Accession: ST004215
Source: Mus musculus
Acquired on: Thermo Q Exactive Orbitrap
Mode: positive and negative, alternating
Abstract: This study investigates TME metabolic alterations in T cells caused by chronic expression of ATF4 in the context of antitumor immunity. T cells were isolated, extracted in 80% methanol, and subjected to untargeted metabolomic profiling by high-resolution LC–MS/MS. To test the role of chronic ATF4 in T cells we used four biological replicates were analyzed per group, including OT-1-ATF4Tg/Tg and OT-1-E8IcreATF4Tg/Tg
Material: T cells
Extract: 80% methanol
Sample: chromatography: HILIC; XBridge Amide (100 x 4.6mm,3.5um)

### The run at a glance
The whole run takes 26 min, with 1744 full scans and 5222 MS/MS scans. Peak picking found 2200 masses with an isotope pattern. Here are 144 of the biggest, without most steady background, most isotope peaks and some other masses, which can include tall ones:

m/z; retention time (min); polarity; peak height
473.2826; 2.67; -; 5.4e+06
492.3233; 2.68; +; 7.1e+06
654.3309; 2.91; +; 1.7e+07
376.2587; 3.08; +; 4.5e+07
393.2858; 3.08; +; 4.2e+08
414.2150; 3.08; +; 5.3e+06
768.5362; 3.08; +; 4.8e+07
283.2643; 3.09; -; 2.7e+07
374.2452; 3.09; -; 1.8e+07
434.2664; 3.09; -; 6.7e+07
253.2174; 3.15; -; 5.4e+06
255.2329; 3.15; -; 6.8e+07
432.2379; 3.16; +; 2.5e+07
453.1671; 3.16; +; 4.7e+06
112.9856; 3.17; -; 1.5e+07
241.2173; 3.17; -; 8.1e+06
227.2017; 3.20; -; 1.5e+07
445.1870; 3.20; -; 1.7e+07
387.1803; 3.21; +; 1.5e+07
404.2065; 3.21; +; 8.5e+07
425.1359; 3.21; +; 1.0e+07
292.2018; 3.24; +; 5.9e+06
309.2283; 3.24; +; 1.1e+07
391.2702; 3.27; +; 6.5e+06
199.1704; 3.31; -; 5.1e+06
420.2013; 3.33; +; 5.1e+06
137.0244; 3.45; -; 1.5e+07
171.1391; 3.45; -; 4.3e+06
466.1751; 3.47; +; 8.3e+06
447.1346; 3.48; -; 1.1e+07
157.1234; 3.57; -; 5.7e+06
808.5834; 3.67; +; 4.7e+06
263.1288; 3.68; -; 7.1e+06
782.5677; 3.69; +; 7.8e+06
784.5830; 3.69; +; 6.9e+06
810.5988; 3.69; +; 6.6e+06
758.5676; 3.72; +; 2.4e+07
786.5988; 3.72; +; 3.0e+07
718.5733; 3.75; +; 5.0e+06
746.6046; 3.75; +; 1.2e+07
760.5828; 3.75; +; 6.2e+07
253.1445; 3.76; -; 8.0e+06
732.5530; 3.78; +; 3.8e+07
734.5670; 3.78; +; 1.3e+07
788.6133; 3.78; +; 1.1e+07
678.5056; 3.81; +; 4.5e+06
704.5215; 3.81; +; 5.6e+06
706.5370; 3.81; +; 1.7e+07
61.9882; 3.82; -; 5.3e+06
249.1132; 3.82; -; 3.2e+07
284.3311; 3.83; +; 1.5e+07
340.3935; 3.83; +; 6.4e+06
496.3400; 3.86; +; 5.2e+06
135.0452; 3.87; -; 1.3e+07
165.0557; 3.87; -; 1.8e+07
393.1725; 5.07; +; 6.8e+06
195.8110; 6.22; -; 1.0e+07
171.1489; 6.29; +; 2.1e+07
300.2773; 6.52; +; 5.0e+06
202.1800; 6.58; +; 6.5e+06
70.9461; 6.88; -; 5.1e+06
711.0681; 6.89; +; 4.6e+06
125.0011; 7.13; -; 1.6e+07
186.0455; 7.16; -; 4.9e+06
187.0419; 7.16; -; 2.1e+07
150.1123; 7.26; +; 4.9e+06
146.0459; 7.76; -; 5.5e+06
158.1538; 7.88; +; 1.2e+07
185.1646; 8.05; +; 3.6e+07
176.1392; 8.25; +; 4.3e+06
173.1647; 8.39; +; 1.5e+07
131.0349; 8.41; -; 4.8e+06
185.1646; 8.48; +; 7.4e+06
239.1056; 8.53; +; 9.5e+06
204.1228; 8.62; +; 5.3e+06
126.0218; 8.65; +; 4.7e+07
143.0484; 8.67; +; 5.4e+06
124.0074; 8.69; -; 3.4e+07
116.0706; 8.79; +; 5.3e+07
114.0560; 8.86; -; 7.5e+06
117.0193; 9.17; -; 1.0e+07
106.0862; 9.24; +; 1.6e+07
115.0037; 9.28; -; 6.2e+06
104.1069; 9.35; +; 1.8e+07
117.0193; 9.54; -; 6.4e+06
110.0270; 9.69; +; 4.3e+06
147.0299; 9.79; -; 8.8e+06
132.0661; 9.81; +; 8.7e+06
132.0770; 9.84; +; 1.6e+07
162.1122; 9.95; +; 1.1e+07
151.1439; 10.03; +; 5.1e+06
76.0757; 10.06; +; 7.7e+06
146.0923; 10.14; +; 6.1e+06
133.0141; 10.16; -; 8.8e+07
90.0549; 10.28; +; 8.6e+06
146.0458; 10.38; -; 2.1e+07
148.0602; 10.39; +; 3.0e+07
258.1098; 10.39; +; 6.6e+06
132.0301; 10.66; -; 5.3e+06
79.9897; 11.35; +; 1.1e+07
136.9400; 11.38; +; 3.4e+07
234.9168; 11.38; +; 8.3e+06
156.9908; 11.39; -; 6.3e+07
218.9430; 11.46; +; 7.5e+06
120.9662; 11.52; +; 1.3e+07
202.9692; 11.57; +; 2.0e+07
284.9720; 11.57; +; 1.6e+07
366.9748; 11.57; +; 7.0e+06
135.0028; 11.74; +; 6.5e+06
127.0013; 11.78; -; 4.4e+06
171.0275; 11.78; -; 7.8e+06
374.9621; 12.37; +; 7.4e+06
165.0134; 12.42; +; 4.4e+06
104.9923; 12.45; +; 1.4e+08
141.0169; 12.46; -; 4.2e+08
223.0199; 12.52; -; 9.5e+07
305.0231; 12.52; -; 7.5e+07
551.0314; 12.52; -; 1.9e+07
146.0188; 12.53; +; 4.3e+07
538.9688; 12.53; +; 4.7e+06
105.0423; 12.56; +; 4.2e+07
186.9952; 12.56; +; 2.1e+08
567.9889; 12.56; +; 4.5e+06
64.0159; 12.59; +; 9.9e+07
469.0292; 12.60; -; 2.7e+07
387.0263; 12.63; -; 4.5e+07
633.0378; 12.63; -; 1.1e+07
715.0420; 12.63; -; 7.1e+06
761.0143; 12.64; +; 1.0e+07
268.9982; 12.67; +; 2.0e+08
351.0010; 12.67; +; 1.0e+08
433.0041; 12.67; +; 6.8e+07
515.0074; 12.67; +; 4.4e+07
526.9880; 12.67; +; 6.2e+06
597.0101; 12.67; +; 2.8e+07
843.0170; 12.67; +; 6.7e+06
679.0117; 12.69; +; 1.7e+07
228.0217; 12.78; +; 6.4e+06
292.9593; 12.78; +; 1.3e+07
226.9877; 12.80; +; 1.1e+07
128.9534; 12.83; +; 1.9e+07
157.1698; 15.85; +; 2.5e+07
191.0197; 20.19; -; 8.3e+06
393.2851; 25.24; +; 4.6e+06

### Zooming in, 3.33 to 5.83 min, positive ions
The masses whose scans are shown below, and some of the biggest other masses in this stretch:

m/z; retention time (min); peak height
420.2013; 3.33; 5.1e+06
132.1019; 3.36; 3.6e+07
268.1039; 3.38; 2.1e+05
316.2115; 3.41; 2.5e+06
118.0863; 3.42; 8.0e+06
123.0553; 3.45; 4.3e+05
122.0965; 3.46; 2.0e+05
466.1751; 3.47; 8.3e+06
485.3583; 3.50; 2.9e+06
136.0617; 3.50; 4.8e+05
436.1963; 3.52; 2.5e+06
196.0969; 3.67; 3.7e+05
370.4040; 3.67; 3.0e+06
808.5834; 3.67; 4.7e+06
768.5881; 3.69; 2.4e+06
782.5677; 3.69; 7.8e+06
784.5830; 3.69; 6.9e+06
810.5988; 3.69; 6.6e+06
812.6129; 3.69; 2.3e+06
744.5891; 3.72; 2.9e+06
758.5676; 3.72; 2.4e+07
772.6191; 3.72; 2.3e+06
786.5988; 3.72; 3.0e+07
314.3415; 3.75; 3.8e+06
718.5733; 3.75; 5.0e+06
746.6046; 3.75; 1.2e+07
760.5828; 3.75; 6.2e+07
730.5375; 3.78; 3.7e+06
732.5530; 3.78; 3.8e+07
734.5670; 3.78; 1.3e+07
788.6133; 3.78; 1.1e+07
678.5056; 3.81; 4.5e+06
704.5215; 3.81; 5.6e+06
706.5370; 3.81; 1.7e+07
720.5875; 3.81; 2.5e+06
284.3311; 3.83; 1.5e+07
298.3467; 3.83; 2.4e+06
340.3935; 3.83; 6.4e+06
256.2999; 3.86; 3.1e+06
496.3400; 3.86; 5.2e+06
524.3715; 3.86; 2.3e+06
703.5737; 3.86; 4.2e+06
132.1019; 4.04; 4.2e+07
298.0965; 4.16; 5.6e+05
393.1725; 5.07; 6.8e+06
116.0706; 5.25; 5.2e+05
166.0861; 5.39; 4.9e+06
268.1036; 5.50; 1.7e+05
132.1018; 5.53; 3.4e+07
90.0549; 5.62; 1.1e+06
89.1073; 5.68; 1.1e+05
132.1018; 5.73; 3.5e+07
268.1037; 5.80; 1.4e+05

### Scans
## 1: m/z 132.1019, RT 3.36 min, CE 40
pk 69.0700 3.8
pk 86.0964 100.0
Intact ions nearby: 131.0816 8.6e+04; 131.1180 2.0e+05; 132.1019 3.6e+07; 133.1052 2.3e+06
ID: C6H14NO2+; most likely C6H13NO2 as [M+H]+. No structure assigned. Class: Carboxylic acids and derivatives.
Possible structures for C6H13NO2 [M+H]+ (probability):
Leucine, CC(C)CC(N)C(=O)O: 0.36
Isoleucine, CCC(C)C(N)C(=O)O: 0.09
something else: 0.55
Fragment ions:
86.0964 = C5H12N+

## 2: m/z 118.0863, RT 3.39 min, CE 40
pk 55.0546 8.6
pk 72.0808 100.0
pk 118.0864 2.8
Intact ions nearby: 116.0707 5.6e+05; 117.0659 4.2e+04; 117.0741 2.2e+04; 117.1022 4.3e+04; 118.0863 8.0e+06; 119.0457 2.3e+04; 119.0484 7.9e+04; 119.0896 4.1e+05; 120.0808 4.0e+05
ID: Composition C5H12NO2+; not identified further. Class: Carboxylic acids and derivatives.
Fragment ions:
55.0546 = C4H7+
72.0808 = C4H10N+
118.0864 = C5H12NO2+ (precursor)

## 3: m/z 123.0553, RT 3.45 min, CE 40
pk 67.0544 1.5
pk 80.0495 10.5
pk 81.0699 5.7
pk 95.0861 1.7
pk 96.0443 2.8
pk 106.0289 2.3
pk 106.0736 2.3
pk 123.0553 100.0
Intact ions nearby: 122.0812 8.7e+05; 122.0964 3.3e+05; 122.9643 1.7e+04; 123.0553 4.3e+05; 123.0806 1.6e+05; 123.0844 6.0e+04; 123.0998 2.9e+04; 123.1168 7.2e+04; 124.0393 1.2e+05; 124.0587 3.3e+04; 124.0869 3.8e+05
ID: Tentatively Nicotinamide, NC(=O)c1cccnc1 (C6H6N2O, [M+H]+). Class: Pyridines and derivatives.
Possible structures for C6H6N2O [M+H]+ (probability):
Nicotinamide, NC(=O)c1cccnc1: 0.54
something else: 0.46
Fragment ions:
67.0544 = C5H7+
80.0495 = C5H6N+
96.0443 = C5H6NO+
106.0289 = C6H4NO+
123.0553 = C6H7N2O+ (precursor)

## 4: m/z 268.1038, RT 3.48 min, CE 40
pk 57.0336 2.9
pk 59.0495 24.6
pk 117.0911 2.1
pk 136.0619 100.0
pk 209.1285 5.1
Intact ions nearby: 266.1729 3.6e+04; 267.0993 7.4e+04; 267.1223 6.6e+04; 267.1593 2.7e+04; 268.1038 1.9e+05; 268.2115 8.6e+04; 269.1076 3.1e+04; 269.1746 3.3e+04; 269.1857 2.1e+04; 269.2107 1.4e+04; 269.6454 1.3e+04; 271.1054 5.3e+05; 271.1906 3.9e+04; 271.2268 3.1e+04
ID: Tentatively Adenosine, Nc1ncnc2c1ncn2C1OC(CO)C(O)C1O or a related isomer (C10H13N5O4, [M+H]+). A better scan would help confirm this.
Possible structures for C10H13N5O4 [M+H]+ (probability):
Adenosine, Nc1ncnc2c1ncn2C1OC(CO)C(O)C1O: 0.34
something else: 0.66
Fragment ions:
59.0495 = C3H7O+
136.0619 = C5H6N5+

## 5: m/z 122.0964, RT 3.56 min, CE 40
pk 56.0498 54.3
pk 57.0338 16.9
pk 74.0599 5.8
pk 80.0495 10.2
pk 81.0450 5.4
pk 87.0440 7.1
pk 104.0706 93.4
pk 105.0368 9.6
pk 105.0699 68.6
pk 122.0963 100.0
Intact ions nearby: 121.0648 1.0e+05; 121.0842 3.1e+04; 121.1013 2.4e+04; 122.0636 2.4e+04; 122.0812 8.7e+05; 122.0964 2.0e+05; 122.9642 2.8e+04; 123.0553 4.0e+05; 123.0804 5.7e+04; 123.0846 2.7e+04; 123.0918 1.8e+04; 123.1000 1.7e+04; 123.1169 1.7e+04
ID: Composition C8H12N+; not identified further. Class: Benzene and substituted derivatives. The spectrum may be mixed.
Possible structures for C8H11N [M+H]+ (probability):
Phenethylamine, NCCc1ccccc1: 0.26
something else: 0.74
Fragment ions:
56.0498 = C3H6N+
80.0495 = C5H6N+
105.0699 = C8H9+
122.0963 = C8H12N+ (precursor)

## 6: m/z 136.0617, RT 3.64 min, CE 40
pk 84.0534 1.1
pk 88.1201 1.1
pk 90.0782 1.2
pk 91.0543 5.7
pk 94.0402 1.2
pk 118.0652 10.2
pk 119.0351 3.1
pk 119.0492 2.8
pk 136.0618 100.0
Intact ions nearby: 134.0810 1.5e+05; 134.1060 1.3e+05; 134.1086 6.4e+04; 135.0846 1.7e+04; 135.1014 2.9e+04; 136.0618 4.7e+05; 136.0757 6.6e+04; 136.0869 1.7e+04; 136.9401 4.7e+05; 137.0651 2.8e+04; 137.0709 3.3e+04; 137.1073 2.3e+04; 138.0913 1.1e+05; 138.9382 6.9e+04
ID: Composition C5H6N5+; not identified further.

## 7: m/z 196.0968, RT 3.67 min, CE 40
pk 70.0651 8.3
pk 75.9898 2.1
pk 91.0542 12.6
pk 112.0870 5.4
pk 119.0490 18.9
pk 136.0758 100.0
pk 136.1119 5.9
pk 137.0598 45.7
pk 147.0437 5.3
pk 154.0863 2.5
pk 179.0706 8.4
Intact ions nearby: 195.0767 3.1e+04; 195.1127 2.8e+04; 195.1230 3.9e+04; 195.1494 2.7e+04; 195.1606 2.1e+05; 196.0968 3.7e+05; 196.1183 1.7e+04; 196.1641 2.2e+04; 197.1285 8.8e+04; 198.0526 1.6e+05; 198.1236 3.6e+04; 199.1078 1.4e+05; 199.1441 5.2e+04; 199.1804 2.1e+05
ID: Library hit: Tyrosine methyl ester; C10H13NO3; [M+H]+; COC(=O)C(N)Cc1ccc(O)cc1. Compound class: Carboxylic acids and derivatives.
Fragment ions:
91.0542 = C7H7+ benzyl/tropylium
119.0490 = C8H7O+
136.0758 = C8H10NO+ tyrosine immonium
137.0598 = C8H9O2+
147.0437 = C9H7O2+
179.0706 = C10H11O3+

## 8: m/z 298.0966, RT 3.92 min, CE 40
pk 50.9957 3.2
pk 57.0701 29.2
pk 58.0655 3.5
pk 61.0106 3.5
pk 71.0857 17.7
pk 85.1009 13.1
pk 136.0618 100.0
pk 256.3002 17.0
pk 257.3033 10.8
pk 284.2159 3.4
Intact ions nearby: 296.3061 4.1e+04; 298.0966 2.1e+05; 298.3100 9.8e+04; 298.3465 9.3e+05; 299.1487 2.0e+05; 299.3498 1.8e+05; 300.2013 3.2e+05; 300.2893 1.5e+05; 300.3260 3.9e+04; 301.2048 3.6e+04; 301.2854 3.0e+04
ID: Likely 5'-methylthioadenosine, CSCC1OC(n2cnc3c(N)ncnc32)C(O)C1O (C11H15N5O3S, [M+H]+). The spectrum may be mixed.
Possible structures for C11H15N5O3S [M+H]+ (probability):
5'-methylthioadenosine, CSCC1OC(n2cnc3c(N)ncnc32)C(O)C1O: 0.79
something else: 0.21
Fragment ions:
57.0701 = C4H9+
71.0857 = C5H11+
85.1009 = C6H13+
136.0618 = C5H6N5+ protonated adenine

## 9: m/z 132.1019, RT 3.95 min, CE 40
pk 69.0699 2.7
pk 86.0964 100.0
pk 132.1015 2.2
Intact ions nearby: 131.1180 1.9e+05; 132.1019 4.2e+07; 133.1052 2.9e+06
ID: Tentatively Leucine, CC(C)CC(N)C(=O)O or a related isomer (C6H13NO2, [M+H]+). Class: Carboxylic acids and derivatives.
Fragment ions:
86.0964 = C5H12N+
132.1015 = C6H14NO2+ (precursor)

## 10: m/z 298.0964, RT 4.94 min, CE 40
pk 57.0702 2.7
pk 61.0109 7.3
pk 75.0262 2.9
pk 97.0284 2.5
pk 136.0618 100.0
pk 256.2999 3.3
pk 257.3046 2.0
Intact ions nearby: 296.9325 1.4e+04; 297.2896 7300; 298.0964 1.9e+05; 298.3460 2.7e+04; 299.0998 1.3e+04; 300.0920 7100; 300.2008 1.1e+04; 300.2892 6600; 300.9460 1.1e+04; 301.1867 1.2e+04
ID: Neutral formula C11H15N5O3S ([M+H]+); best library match 5'-methylthioadenosine, SMILES CSCC1OC(n2cnc3c(N)ncnc32)C(O)C1O. Class: Nucleosides, nucleotides, and analogues > 5-deoxyribonucleosides.
Fragment ions:
61.0109 = C2H5S+
75.0262 = C3H7S+
97.0284 = C5H5O2+
136.0618 = C5H6N5+ protonated adenine

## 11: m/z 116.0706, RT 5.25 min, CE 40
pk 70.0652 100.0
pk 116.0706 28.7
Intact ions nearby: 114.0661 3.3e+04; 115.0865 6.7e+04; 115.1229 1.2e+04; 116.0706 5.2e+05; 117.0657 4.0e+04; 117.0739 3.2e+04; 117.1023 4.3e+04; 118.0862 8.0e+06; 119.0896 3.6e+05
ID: Likely Proline, O=C(O)C1CCCN1 (C5H9NO2, [M+H]+). Class: Carboxylic acids and derivatives. A better scan would help confirm this.
Possible structures for C5H9NO2 [M+H]+ (probability):
Proline, O=C(O)C1CCCN1: 0.86
something else: 0.14
Fragment ions:
70.0652 = C4H8N+ pyrrolinium (proline/pyrrolidine immonium)
116.0706 = C5H10NO2+ (precursor)

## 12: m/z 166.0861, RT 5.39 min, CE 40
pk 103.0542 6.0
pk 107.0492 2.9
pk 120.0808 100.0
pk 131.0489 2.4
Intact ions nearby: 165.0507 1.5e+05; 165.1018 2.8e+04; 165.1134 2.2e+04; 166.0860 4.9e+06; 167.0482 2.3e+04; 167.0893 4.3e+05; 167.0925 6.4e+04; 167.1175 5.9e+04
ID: Composition C9H12NO2+; not identified further. Class: Carboxylic acids and derivatives.
Fragment ions:
103.0542 = C8H7+
120.0808 = C8H10N+

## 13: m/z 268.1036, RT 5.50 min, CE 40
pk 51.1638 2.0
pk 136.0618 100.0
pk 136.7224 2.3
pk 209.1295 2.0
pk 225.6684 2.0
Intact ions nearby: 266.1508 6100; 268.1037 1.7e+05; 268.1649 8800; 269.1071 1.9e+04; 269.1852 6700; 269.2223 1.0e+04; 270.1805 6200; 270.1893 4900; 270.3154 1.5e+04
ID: Composition C10H14N5O4+; not identified further.
Possible structures for C10H13N5O4 [M+H]+ (probability):
Adenosine, Nc1ncnc2c1ncn2C1OC(CO)C(O)C1O: 0.30
2-(hydroxymethyl)-5-(2-imino-1H-purin-9-yl)oxolane-3,4-diol, N=c1nc2c(c[nH]1)ncn2C1OC(CO)C(O)C1O: 0.05
something else: 0.65
Fragment ions:
136.0618 = C5H6N5+

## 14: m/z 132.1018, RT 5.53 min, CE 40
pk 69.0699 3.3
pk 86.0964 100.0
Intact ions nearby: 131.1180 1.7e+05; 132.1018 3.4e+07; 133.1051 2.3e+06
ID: C6H14NO2+; most likely C6H13NO2 as [M+H]+. No structure assigned. Class: Carboxylic acids and derivatives.
Possible structures for C6H13NO2 [M+H]+ (probability):
Leucine, CC(C)CC(N)C(=O)O: 0.28
Isoleucine, CCC(C)C(N)C(=O)O: 0.08
something else: 0.64
Fragment ions:
86.0964 = C5H12N+

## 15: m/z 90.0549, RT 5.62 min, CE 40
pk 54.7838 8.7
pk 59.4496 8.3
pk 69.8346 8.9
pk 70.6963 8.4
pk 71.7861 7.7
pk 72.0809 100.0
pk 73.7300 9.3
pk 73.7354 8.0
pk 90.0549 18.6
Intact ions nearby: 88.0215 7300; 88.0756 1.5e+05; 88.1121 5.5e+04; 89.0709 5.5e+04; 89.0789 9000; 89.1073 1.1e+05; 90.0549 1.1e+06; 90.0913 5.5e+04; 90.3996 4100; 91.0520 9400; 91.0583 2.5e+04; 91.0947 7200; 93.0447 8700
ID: Ion formula probably C3H8NO2+. A better scan would help confirm this. Some main peaks are unassigned, so the spectrum may be mixed.

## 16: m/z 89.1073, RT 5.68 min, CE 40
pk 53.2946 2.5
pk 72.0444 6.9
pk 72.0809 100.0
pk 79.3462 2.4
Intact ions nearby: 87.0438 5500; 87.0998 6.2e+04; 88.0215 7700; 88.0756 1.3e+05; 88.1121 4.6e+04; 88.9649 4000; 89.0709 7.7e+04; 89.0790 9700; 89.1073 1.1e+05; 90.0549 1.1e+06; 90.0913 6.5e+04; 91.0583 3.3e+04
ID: Tentatively Putrescine, NCCCCN or a related isomer (C4H12N2, [M+H]+). Class: Organonitrogen compounds.
Possible structures for C4H12N2 [M+H]+ (probability):
Putrescine, NCCCCN: 0.46
something else: 0.54
Fragment ions:
72.0809 = C4H10N+

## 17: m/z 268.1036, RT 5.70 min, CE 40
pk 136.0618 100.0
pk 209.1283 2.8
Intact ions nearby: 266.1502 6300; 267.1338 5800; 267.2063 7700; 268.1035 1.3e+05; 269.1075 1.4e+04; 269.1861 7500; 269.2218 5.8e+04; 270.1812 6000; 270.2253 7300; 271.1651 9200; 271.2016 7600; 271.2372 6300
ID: [M+H]+ of C10H13N5O4; probably Adenosine, Nc1ncnc2c1ncn2C1OC(CO)C(O)C1O or a near isomer.
Possible structures for C10H13N5O4 [M+H]+ (probability):
Adenosine, Nc1ncnc2c1ncn2C1OC(CO)C(O)C1O: 0.45
something else: 0.55
Fragment ions:
136.0618 = C5H6N5+

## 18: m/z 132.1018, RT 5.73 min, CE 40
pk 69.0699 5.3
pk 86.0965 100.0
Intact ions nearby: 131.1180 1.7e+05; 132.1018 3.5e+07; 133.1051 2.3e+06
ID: Tentatively Isoleucine, CCC(C)C(N)C(=O)O or a related isomer (C6H13NO2, [M+H]+). Class: Carboxylic acids and derivatives.
Possible structures for C6H13NO2 [M+H]+ (probability):
Isoleucine, CCC(C)C(N)C(=O)O: 0.26
Leucine, CC(C)CC(N)C(=O)O: 0.09
Norleucine, CCCCC(N)C(=O)O: 0.03
something else: 0.62
Fragment ions:
69.0699 = C5H9+
86.0965 = C5H12N+

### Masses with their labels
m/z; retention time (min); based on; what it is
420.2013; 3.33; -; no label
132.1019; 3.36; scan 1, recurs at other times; probably C6H13NO2 [M+H]+ (perhaps background, or a peak's tail)
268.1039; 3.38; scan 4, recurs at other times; tentatively Adenosine or an isomer, C10H13N5O4 [M+H]+ (perhaps background, or a peak's tail)
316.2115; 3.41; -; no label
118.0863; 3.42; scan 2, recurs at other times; C5H12NO2+ (perhaps background, or a peak's tail)
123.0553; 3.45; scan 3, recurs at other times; tentatively Nicotinamide, C6H6N2O [M+H]+ (perhaps background, or a peak's tail)
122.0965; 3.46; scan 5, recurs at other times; C8H12N+ (the spectrum may be mixed) (perhaps background, or a peak's tail)
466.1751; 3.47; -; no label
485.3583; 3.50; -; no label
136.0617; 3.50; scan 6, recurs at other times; probably C5H6N5+ (perhaps background, or a peak's tail)
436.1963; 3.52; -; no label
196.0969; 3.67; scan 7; putatively Tyrosine methyl ester, C10H13NO3 [M+H]+
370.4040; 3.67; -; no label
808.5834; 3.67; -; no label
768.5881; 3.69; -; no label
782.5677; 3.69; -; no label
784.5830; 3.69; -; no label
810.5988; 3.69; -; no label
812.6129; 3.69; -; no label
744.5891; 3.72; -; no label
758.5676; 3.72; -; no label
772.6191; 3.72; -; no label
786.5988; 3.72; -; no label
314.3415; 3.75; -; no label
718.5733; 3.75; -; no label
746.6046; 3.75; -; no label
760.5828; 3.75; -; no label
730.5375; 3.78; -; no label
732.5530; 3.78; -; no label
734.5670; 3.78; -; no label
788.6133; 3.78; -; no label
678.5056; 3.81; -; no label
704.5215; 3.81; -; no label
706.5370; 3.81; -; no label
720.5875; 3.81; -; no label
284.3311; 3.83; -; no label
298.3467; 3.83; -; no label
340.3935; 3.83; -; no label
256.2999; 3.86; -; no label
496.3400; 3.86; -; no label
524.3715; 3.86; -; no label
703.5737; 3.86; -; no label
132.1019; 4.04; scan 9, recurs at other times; tentatively Leucine or an isomer, C6H13NO2 [M+H]+ (perhaps background, or a peak's tail)
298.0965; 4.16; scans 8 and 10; likely 5'-methylthioadenosine, C11H15N5O3S [M+H]+ (the spectrum may be mixed)
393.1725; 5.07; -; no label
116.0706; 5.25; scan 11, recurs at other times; likely Proline, C5H9NO2 [M+H]+ (perhaps background, or a peak's tail)
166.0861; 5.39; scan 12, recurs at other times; C9H12NO2+ (perhaps background, or a peak's tail)
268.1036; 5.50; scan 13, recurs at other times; C10H14N5O4+ (perhaps background, or a peak's tail)
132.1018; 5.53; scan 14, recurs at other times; probably C6H13NO2 [M+H]+ (perhaps background, or a peak's tail)
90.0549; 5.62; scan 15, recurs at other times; tentatively C3H8NO2+ (the spectrum may be mixed) (perhaps background, or a peak's tail)
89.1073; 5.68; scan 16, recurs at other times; tentatively Putrescine or an isomer, C4H12N2 [M+H]+ (perhaps background, or a peak's tail)
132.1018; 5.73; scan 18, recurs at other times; tentatively Isoleucine or an isomer, C6H13NO2 [M+H]+ (perhaps background, or a peak's tail)
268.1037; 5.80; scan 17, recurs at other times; likely Adenosine or an isomer, C10H13N5O4 [M+H]+ (perhaps background, or a peak's tail)